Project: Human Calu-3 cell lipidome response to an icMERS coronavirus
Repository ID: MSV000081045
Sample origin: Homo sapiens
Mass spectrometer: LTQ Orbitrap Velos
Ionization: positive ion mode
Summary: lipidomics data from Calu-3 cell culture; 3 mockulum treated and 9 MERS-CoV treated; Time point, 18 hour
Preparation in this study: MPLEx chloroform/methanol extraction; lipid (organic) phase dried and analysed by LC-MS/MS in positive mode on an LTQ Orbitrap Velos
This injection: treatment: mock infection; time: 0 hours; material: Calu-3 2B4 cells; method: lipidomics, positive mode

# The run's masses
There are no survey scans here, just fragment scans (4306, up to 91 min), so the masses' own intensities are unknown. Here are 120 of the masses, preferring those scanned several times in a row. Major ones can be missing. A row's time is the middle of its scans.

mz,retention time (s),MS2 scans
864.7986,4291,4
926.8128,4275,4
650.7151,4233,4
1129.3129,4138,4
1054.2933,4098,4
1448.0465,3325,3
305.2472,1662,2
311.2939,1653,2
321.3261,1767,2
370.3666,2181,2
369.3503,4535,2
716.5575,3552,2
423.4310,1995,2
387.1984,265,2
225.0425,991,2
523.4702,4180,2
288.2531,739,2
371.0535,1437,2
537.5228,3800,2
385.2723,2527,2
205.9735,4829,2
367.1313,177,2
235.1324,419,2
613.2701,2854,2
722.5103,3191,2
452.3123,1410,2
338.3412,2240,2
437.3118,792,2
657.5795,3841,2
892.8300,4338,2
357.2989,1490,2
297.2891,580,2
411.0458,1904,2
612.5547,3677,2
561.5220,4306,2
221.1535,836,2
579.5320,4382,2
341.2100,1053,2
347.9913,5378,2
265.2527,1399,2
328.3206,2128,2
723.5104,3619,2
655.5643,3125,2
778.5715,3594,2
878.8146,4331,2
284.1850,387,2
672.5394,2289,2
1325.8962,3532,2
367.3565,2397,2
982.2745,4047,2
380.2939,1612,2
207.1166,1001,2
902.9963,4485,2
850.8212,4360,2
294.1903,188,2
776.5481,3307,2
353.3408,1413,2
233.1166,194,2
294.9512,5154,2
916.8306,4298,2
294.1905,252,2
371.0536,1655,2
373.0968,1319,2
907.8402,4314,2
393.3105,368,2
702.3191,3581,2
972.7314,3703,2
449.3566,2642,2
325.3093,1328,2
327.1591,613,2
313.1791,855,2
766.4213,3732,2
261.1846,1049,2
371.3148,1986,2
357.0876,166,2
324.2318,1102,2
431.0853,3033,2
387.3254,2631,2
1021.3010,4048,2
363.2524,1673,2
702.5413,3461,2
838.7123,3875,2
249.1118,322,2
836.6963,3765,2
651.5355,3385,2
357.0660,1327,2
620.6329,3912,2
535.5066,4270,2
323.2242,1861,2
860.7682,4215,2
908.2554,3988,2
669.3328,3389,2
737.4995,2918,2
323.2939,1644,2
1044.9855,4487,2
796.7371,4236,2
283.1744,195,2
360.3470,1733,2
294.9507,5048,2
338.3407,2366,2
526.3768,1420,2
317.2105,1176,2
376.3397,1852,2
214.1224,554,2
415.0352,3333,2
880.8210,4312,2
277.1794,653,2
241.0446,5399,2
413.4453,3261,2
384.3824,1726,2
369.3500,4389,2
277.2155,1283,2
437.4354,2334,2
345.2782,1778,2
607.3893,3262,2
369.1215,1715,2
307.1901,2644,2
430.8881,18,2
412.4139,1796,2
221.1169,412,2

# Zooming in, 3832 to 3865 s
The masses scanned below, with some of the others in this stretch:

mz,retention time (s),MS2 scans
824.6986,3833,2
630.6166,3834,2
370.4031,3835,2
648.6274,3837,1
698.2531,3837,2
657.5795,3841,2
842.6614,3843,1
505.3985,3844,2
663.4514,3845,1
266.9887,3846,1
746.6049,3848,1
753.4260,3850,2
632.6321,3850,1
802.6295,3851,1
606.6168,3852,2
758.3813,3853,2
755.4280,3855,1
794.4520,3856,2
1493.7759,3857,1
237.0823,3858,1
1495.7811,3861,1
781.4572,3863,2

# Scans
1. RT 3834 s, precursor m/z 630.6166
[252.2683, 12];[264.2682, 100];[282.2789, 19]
Tentatively the lipid Cer 42:2;O2 (C42H81NO3, [M+H-H2O]+). Confidence 0.67.
Fragment ions: 282.2789: C18H36NO+ | 264.2682: C18H34N+ | 252.2683: C17H34N+

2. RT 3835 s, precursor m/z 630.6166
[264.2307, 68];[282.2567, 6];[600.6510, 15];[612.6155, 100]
Ion formula C42H80NO2+; adduct and structure open. A better scan would help confirm this. Much of the strong signal is not assigned to this ion.

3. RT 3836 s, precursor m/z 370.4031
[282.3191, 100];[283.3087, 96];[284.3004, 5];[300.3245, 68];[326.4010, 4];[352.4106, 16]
Ion formula C24H52NO+; adduct and structure open. A better scan would help confirm this.

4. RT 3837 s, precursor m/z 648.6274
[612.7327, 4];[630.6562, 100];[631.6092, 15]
Ion formula probably C42H82NO3+. A better scan would help confirm this. Much of the strong signal is not assigned to this ion.

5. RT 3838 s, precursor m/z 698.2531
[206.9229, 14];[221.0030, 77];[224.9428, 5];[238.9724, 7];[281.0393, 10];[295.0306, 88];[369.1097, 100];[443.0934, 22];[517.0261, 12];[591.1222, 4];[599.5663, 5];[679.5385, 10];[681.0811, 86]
Reads as siloxane background ion. A better scan would help confirm this. Confidence 0.93.

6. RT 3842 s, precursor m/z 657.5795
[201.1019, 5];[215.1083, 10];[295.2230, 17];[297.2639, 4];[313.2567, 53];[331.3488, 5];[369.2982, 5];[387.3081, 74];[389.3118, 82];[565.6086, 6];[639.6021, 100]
Ion formula probably C43H77O4+. Much of the strong signal is not assigned to this ion.

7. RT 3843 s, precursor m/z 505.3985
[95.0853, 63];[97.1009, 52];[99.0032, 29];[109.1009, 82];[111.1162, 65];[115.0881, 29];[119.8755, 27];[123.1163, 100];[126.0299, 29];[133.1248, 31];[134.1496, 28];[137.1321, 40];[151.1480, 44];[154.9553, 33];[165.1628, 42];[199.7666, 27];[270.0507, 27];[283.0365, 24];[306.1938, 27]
Ion formula probably C30H53N2O4+. Confidence 0.55.
Fragment ions: 306.1938: C17H26N2O3+• | 165.1628: C12H21+ | 151.1480: C11H19+ | 137.1321: C10H17+ | 126.0299: C6H6O3+• | 123.1163: C9H15+ | 111.1162: C8H15+ | 109.1009: C8H13+ | 97.1009: C7H13+ | 95.0853: C7H11+

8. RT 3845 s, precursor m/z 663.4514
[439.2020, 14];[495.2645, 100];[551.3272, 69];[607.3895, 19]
Likely Tris(2,4-di-tert-butylphenyl)phosphate, CC(C)(C)c1ccc(OP(=O)(Oc2ccc(C(C)(C)C)cc2C(C)(C)C)Oc2ccc(C(C)(C)C)cc2C(C)(C)C)c(C(C)(C)C)c1 or a close isomer (C42H63O4P, [M+H]+). Confidence 0.75. Class: Organic phosphoric acids and derivatives.
Candidates for C42H63O4P [M+H]+, with the chance of each: Tris(2,4-di-tert-butylphenyl)phosphate, CC(C)(C)c1ccc(OP(=O)(Oc2ccc(C(C)(C)C)cc2C(C)(C)C)Oc2ccc(C(C)(C)C)cc2C(C)(C)C)c(C(C)(C)C)c1: 40% | tris(3,5-ditert-butylphenyl) phosphate, CC(C)(C)c1cc(OP(=O)(Oc2cc(C(C)(C)C)cc(C(C)(C)C)c2)Oc2cc(C(C)(C)C)cc(C(C)(C)C)c2)cc(C(C)(C)C)c1: 4% | other: 56%
Fragment ions: 607.3895: C38H56O4P+ | 551.3272: C34H48O4P+ | 495.2645: C30H40O4P+ | 439.2020: C26H32O4P+

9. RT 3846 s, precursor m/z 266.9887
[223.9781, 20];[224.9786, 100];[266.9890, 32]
Reads as inorganic or metal-containing ion. Confidence 0.80.

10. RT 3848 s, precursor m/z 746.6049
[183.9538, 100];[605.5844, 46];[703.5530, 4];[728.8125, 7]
Ion formula probably C42H85NO7P+.

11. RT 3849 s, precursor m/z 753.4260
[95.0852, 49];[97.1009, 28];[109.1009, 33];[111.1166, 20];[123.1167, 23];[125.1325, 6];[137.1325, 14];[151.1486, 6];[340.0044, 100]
By mass alone: 151.1486 C11H19+, 137.1325 C10H17+, 125.1325 C9H17+, 123.1167 C9H15+, 111.1166 C8H15+, 109.1009 C8H13+, 97.1009 C7H13+, 95.0852 C7H11+. Formula: undetermined. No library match.

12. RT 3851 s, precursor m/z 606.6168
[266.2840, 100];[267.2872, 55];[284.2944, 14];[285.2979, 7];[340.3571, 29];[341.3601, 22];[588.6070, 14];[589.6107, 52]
Likely formula C40H79NO2 ([M+H]+, ion C40H80NO2+). Confidence 0.89.
Fragment ions: 588.6070: C40H78NO+ | 340.3571: C22H46NO+ | 284.2944: C18H38NO+ | 266.2840: C18H36N+

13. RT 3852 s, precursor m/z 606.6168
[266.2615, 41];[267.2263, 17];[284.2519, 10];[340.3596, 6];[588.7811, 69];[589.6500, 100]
Ion formula C40H80NO2+; adduct and structure open. A better scan would help confirm this. Much of the strong signal is not assigned to this ion.

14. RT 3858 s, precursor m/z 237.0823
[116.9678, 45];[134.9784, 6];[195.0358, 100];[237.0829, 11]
Reads as inorganic or metal-containing ion. Confidence 0.93.

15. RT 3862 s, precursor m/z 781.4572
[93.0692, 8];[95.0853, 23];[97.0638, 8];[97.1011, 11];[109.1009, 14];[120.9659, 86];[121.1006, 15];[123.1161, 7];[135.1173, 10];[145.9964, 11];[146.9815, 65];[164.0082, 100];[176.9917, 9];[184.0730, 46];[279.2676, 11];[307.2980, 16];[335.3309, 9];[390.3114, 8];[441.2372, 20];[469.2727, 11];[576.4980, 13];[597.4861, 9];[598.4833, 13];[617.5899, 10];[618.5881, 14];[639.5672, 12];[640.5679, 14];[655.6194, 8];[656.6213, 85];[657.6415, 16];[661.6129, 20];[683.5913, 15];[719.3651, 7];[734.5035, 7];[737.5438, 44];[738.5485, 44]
By mass alone: 135.1173 C10H15+, 123.1161 C9H15+, 121.1006 C9H13+, 109.1009 C8H13+, 97.1011 C7H13+, 95.0853 C7H11+, 93.0692 C7H9+. Formula: undetermined. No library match.

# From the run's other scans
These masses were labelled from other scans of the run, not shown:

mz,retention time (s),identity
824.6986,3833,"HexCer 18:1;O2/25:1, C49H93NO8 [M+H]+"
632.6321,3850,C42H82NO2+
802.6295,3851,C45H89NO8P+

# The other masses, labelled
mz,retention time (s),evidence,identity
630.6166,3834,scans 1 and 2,"tentatively Cer 42:2;O2, C42H81NO3 [M+H-H2O]+"
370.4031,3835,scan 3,probably C24H52NO+
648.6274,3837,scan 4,tentatively C42H82NO3+ (the spectrum may be mixed)
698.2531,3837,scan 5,probably a siloxane background ion
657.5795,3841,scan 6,tentatively C43H77O4+ (the spectrum may be mixed)
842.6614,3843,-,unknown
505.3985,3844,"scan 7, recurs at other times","tentatively C30H53N2O4+ (perhaps background, or a peak's tail)"
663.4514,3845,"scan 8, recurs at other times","likely Tris(2,4-di-tert-butylphenyl)phosphate or an isomer, C42H63O4P [M+H]+, usually a lab contaminant (perhaps background, or a peak's tail)"
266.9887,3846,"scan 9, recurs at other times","probably an inorganic or metal-containing ion (perhaps background, or a peak's tail)"
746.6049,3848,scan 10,tentatively C42H85NO7P+
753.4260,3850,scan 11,unknown
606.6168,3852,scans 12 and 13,probably C40H79NO2 [M+H]+
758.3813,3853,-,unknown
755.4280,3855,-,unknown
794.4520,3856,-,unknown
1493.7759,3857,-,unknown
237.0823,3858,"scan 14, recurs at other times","probably an inorganic or metal-containing ion (perhaps background, or a peak's tail)"
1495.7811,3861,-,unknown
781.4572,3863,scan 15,unknown